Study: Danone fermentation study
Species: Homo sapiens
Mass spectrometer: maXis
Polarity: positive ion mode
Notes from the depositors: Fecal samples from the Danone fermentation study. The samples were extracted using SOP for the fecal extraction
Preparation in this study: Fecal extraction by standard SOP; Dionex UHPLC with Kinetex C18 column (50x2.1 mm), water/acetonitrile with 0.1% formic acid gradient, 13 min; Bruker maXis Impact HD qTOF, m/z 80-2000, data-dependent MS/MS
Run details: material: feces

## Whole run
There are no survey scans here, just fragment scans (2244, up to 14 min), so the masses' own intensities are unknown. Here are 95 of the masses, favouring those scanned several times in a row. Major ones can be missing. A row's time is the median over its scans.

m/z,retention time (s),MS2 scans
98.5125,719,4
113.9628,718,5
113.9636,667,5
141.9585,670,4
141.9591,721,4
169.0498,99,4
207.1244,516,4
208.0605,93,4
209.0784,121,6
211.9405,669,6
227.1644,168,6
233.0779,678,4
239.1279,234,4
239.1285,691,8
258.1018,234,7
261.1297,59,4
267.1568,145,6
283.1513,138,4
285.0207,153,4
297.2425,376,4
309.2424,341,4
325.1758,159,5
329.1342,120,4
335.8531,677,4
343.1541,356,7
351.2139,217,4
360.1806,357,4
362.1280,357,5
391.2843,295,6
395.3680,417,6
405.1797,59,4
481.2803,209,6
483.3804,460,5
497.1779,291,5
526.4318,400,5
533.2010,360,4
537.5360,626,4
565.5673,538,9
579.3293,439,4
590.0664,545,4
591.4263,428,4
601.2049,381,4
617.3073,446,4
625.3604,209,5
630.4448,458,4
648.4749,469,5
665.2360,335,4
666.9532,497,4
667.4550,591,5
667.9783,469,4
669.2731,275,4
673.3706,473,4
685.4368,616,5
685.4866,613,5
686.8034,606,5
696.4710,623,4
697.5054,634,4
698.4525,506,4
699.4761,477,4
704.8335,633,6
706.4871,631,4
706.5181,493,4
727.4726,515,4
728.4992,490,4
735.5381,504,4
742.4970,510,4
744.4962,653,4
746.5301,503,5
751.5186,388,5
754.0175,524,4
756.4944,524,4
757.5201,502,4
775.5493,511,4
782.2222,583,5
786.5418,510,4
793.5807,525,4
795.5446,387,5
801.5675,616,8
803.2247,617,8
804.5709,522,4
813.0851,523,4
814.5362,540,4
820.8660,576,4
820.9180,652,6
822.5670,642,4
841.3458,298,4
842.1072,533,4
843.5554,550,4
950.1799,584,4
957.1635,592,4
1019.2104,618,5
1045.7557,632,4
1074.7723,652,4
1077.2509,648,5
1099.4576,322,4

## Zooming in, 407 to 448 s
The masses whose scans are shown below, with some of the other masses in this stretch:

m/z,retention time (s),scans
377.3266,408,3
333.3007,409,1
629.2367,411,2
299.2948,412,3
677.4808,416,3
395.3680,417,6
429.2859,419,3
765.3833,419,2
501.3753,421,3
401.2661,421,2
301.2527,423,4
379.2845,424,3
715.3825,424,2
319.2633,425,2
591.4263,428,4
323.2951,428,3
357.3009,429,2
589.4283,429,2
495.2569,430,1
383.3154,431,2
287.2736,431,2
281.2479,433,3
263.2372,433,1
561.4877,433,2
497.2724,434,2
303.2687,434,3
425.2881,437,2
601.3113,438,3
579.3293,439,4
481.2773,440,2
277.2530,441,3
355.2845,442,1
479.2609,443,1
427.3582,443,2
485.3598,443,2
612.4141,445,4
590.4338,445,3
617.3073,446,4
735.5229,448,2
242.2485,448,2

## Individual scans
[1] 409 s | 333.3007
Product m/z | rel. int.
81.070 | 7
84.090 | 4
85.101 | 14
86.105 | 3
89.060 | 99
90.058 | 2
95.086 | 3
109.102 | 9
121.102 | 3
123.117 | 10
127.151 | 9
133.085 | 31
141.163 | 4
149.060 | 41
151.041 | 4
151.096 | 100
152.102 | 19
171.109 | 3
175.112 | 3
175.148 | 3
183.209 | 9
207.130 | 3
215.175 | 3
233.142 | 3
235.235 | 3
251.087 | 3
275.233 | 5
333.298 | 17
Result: Composition C19H41O4+; not identified further. Confidence 1.00. Class: Organooxygen compounds.
Peak assignments: 81.070 C6H9+; 85.101 C6H13+; 109.102 C8H13+; 123.117 C9H15+; 141.163 C10H21+; 151.096 C6H15O4+; 333.298 precursor

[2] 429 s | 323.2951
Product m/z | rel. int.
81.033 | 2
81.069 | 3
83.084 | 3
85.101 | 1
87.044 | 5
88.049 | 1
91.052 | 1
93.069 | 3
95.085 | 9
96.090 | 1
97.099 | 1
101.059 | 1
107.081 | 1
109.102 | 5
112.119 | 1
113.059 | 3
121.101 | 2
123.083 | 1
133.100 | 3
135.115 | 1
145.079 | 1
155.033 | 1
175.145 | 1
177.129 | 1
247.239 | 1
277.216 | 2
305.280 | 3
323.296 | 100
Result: Composition C21H39O2+; not identified further. Confidence 0.97.
Peak assignments: 81.033 C5H5O+; 81.069 C6H9+; 83.084 C6H11+; 85.101 C6H13+; 87.044 C4H7O2+; 93.069 C7H9+; 95.085 C7H11+; 101.059 C5H9O2+; 113.059 C6H9O2+; 121.101 C9H13+; 133.100 C10H13+; 323.296 precursor

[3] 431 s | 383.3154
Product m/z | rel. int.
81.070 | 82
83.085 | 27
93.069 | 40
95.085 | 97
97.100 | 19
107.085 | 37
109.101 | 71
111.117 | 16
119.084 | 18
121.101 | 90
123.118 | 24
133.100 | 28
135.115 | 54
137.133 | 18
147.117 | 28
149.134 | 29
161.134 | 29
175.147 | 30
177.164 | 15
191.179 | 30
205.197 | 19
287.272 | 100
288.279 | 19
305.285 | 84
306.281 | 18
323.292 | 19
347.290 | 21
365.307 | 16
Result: C23H43O4+; most likely C23H42O4 as [M+H]+. No structure assigned. Confidence 0.93. Class: Fatty Acyls.
Candidates for C23H42O4 [M+H]+, with the chance of each: 2,4-dihydroxyhenicosa-12,15-dienyl acetate, CCCCCC=CCC=CCCCCCCCC(O)CC(O)COC(C)=O, p=37%; something else, p=63%
Peak assignments: 81.070 C6H9+; 83.085 C6H11+; 93.069 C7H9+; 95.085 C7H11+; 107.085 C8H11+; 109.101 C8H13+; 111.117 C8H15+; 119.084 C9H11+; 121.101 C9H13+; 133.100 C10H13+; 137.133 C10H17+; 147.117 C11H15+; 175.147 C13H19+; 177.164 C13H21+; 191.179 C14H23+; 287.272 C21H35+; 305.285 C21H37O+ (loss of C2H6O3)

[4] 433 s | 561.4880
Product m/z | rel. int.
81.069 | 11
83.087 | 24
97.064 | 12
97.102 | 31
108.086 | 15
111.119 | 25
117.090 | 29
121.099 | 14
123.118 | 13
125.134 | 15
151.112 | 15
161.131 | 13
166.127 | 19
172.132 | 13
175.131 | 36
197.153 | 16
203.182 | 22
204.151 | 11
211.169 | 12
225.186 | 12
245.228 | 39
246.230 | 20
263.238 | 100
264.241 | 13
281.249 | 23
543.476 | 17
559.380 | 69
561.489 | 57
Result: Composition C36H65O4+; not identified further. This scan alone may not settle the call.

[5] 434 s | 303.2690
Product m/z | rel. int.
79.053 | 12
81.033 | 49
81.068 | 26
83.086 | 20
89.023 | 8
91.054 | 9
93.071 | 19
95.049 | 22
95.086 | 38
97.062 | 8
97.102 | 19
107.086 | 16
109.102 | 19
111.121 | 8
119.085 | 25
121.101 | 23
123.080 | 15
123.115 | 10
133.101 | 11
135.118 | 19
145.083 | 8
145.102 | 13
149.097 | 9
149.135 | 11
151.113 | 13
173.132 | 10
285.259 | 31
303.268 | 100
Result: Composition C21H35O+; not identified further. This scan alone may not settle the call. Confidence 0.94.
Candidates for C21H34O [M+H]+, with the chance of each: CCC1C(=O)CC2C3CCC4CCCCC4(C)C3CCC12C, p=5%; CC1(C)CC2C3CCC4CCCCC4(C)C3CCC2(C)C1=O, p=5%; CCC1CCC2C3CCC4CCCC(=O)C4(C)C3CCC12C, p=5%; CCC1CCC2C3CCC4CC(=O)CCC4(C)C3CCC12C, p=3%; something else, p=82%
Peak assignments: 79.053 C6H7+; 81.033 C5H5O+; 83.086 C6H11+; 91.054 C7H7+; 93.071 C7H9+; 95.049 C6H7O+; 95.086 C7H11+; 109.102 C8H13+; 119.085 C9H11+; 121.101 C9H13+; 123.080 C8H11O+; 133.101 C10H13+; 173.132 C13H17+; 303.268 precursor

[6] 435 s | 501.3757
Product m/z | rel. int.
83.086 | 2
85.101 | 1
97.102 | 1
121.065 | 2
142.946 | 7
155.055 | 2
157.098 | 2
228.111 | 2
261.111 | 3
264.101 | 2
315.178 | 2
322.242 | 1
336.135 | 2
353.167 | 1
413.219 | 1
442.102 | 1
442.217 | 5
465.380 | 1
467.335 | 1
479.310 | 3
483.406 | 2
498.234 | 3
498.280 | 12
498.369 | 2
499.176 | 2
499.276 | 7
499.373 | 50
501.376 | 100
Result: Ion formula probably C26H54NaO7+. This ion alone may not settle the call.

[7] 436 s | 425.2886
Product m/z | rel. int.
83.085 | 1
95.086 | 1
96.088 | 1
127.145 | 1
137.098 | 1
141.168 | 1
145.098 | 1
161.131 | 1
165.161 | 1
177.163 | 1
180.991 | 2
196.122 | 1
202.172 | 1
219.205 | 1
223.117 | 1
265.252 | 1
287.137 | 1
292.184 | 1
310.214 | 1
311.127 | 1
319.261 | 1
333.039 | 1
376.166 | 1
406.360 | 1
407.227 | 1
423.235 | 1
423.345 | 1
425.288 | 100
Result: Ion formula probably C22H42NaO6+. This scan alone may not settle the call.

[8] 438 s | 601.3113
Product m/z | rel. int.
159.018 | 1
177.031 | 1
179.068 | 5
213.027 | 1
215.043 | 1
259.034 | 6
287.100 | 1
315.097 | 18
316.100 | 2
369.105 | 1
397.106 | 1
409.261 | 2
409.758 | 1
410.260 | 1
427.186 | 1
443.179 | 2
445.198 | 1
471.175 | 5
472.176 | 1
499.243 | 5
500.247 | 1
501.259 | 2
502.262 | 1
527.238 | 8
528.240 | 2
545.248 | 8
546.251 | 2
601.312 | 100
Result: C28H51NaO10P+; most likely C28H51O10P as [M+Na]+. No structure assigned. Confidence 0.84.
Peak assignments: 179.068 C8H12NaO3+; 259.034 C8H13NaO6P+; 315.097 C12H21NaO6P+; 427.186 C19H33NaO7P+; 443.179 C19H33NaO8P+; 445.198 C21H34O8P+; 471.175 C20H33NaO9P+; 499.243 C23H41NaO8P+; 527.238 C24H41NaO9P+ (loss of C4H10O); 545.248 C24H43NaO10P+ (loss of C4H8); 601.312 precursor

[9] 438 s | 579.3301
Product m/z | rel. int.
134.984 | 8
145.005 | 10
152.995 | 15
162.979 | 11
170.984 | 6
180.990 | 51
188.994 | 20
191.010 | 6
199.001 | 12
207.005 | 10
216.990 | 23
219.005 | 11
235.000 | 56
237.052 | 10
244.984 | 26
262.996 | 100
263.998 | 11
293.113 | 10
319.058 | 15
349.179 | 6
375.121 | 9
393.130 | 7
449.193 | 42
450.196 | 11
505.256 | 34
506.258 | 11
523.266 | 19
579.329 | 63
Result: Elutes with scan 8, and together they fit one molecule, C28H51O10P, as [M+Na]+ there and [M+H]+ here. That would make the ion C28H52O10P+.
Peak assignments: 134.984 C3H4O4P+; 145.005 C5H6O3P+; 152.995 C3H6O5P+; 162.979 C4H4O5P+; 170.984 C6H4O4P+; 180.990 C4H6O6P+; 188.994 C6H6O5P+; 191.010 C6H8O5P+; 207.005 C6H8O6P+; 219.005 C7H8O6P+; 235.000 C7H8O7P+; 237.052 C8H14O6P+; 244.984 C8H6O7P+; 262.996 C8H8O8P+; 293.113 C12H22O6P+; 393.130 C16H26O9P+; 449.193 C20H34O9P+; 505.256 C24H42O9P+ (loss of C4H10O); 523.266 C24H44O10P+ (loss of C4H8); 579.329 precursor

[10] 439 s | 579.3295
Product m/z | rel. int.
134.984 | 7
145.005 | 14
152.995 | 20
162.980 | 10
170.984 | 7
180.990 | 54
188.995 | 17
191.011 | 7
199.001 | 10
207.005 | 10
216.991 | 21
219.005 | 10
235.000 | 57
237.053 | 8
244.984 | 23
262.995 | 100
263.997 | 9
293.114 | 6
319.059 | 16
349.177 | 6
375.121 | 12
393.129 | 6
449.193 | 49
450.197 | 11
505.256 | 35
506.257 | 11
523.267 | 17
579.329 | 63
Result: Comes out with scan 8, and together they fit one molecule, C28H51O10P, as [M+Na]+ there and [M+H]+ here. The ion is then C28H52O10P+.
Peak assignments: 134.984 C3H4O4P+; 145.005 C5H6O3P+; 152.995 C3H6O5P+; 170.984 C6H4O4P+; 180.990 C4H6O6P+; 188.995 C6H6O5P+; 207.005 C6H8O6P+; 219.005 C7H8O6P+; 235.000 C7H8O7P+; 237.053 C8H14O6P+; 244.984 C8H6O7P+; 262.995 C8H8O8P+; 293.114 C12H22O6P+; 349.177 C16H30O6P+; 393.129 C16H26O9P+; 449.193 C20H34O9P+; 505.256 C24H42O9P+ (loss of C4H10O); 523.267 C24H44O10P+ (loss of C4H8); 579.329 precursor

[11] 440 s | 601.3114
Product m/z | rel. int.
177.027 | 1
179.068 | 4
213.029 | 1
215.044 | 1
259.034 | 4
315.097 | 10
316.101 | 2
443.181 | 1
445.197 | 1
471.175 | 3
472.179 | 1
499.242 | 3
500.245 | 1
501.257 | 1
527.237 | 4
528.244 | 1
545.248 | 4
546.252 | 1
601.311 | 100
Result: C28H51NaO10P+; most likely C28H51O10P as [M+Na]+. No structure assigned. Confidence 0.84.
Peak assignments: 179.068 C8H12NaO3+; 213.029 C7H11NaO4P+; 215.044 C7H13NaO4P+; 259.034 C8H13NaO6P+; 315.097 C12H21NaO6P+; 443.181 C19H33NaO8P+; 471.175 C20H33NaO9P+; 499.242 C23H41NaO8P+; 501.257 C23H43NaO8P+; 527.237 C24H41NaO9P+ (loss of C4H10O); 528.244 C24H42NaO9P+•; 545.248 C24H43NaO10P+ (loss of C4H8); 601.311 precursor

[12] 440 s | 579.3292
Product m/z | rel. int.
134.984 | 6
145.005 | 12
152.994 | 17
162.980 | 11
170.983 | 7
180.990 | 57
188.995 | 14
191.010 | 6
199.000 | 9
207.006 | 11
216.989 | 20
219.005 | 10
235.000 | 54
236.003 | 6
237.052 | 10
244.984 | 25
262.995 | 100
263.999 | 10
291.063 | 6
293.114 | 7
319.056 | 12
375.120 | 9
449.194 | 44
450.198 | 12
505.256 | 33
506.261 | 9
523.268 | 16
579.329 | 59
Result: Appears at about the same time as scan 8, and together they fit one molecule, C28H51O10P, as [M+Na]+ there and [M+H]+ here. The ion is then C28H52O10P+.
Peak assignments: 134.984 C3H4O4P+; 145.005 C5H6O3P+; 152.994 C3H6O5P+; 170.983 C6H4O4P+; 180.990 C4H6O6P+; 188.995 C6H6O5P+; 191.010 C6H8O5P+; 199.000 C4H8O7P+; 207.006 C6H8O6P+; 216.989 C7H6O6P+; 219.005 C7H8O6P+; 235.000 C7H8O7P+; 237.052 C8H14O6P+; 244.984 C8H6O7P+; 262.995 C8H8O8P+; 291.063 C11H16O7P+; 293.114 C12H22O6P+; 449.194 C20H34O9P+; 505.256 C24H42O9P+ (loss of C4H10O); 579.329 precursor

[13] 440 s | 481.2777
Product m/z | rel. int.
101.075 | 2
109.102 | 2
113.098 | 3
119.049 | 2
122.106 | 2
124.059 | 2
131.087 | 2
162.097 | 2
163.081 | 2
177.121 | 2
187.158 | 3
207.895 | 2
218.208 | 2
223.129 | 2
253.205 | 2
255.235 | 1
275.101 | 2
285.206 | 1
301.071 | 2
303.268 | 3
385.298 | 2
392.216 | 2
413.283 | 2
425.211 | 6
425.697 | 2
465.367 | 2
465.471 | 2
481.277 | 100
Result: Ion formula probably C24H42NaO8+. This ion alone may not settle the call.

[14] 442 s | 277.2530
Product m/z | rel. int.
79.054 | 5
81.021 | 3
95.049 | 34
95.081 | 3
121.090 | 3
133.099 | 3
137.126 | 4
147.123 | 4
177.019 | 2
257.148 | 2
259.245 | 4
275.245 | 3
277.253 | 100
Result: Ion formula probably C19H33O+. Confidence 0.88.
Candidates, with the chance of each: C=CCCCCCCCC(O)C1CC(O)C(CCCCC)O1 as [M+H-2H2O]+, p=9%; nonadeca-10,13,16-trien-2-one, CCC=CCC=CCC=CCCCCCCCC(C)=O as [M+H]+, p=5%; 1-decoxy-4-propan-2-ylbenzene, CCCCCCCCCCOc1ccc(C(C)C)cc1 as [M+H]+, p=4%; tridecoxybenzene, CCCCCCCCCCCCCOc1ccccc1 as [M+H]+ (in silico), p=3%; something else, p=79%
Peak assignments: 79.054 C6H7+; 95.049 C6H7O+; 277.253 precursor

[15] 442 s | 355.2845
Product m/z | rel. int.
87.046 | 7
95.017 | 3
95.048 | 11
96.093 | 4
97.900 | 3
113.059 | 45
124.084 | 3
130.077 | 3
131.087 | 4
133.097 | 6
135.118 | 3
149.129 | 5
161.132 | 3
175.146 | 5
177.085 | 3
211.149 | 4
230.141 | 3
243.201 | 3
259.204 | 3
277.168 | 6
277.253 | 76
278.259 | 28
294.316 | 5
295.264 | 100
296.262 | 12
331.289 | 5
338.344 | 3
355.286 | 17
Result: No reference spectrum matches. No formula scored well. Precursor loses C2H4O2 to 295.264. Low-mass fragments fit 133.097 C5H13N2O2+.

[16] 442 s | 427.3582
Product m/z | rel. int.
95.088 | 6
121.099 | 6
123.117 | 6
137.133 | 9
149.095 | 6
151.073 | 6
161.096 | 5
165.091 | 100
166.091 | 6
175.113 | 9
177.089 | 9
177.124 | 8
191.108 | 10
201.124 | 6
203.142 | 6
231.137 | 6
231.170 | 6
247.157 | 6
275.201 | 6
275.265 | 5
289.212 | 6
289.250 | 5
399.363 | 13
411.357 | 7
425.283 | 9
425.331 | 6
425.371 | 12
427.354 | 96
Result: Ion formula probably C29H47O2+. Confidence 0.58.
Candidates for C29H46O2 [M+H]+, with the chance of each: CC(C)=CCCC(C)=CCCC(C)CCCC1(C)CCc2c(C)c(O)c(C)c(C)c2O1, p=35%; C=CC(C(C)CCC=C(C)CCCC(C)C)C1(C)CCc2c(C)c(O)c(C)c(C)c2O1, p=4%; something else, p=61%
Peak assignments: 123.117 C9H15+; 149.095 C10H13O+; 161.096 C11H13O+; 165.091 C10H13O2+; 203.142 C14H19O+; 231.137 C15H19O2+; 275.201 C18H27O2+; 399.363 C28H47O+ (loss of CO); 427.354 precursor

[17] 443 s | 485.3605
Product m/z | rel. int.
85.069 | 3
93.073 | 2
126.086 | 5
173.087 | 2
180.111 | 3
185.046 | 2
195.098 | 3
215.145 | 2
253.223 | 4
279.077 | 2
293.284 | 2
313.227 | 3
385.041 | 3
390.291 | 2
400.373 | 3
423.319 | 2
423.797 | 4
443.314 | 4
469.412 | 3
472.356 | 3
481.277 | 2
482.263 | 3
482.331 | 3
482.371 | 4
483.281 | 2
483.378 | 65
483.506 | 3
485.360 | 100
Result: Ion formula probably C31H49O4+. This scan alone may not settle the call.

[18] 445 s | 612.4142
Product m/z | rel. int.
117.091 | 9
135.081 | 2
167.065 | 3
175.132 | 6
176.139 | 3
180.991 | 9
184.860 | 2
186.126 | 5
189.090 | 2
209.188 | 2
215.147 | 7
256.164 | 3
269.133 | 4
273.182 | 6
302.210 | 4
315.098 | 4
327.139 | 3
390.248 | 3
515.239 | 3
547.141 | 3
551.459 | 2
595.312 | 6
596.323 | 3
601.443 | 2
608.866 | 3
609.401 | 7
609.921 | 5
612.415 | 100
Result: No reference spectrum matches. No formula scored well. Low-mass fragments fit 135.081 C9H11O+, 117.091 C6H13O2+.

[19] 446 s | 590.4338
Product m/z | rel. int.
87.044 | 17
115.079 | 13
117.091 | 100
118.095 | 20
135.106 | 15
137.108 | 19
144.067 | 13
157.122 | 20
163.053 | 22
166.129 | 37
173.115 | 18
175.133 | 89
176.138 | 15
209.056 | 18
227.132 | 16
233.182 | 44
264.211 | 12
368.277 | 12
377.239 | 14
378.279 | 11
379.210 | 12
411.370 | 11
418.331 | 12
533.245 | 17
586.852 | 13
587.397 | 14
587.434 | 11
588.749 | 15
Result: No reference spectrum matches. No formula scored well. Low-mass fragments fit 157.122 C9H17O2+, 117.091 C6H13O2+, 87.044 C4H7O2+.

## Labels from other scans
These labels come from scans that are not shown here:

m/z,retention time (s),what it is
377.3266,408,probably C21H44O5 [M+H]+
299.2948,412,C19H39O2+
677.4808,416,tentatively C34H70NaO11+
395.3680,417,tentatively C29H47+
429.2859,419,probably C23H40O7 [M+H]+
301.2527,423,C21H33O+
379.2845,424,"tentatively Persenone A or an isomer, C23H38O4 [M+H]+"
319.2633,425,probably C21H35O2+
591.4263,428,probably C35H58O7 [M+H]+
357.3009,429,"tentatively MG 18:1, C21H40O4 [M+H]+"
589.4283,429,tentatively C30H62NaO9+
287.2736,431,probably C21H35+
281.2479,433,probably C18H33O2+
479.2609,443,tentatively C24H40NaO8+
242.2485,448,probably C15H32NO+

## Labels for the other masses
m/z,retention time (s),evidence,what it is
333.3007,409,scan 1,C19H41O4+
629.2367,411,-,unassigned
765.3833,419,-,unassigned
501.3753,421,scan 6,tentatively C26H54NaO7+
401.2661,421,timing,probably [M+Na]+ of the molecule that gives 379.2845 (tentatively Persenone A or an isomer)
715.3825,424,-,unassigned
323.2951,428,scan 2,C21H39O2+
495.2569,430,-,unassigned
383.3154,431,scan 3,probably C23H42O4 [M+H]+
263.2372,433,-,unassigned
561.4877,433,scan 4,probably C36H65O4+
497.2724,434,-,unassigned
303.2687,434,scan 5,probably C21H35O+
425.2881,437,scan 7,tentatively C22H42NaO6+
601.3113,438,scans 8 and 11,probably C28H51O10P [M+Na]+
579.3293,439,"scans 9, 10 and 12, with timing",probably [M+H]+ of the molecule that gives 601.3113 (C28H51O10P)
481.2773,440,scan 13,tentatively C24H42NaO8+
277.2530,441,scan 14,tentatively C19H33O+
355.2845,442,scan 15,unassigned
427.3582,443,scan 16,tentatively C29H47O2+
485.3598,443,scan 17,tentatively C31H49O4+
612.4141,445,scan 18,unassigned
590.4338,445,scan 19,unassigned
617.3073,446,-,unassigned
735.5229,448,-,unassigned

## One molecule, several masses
- At 424 s, 2 masses probably come from one molecule, tentatively Persenone A or an isomer (C23H38O4): 379.2845 [M+H]+ and 401.2661 [M+Na]+.
- At 438 s, 2 masses probably come from one molecule, C28H51O10P: 601.3113 [M+Na]+ and 579.3293 [M+H]+.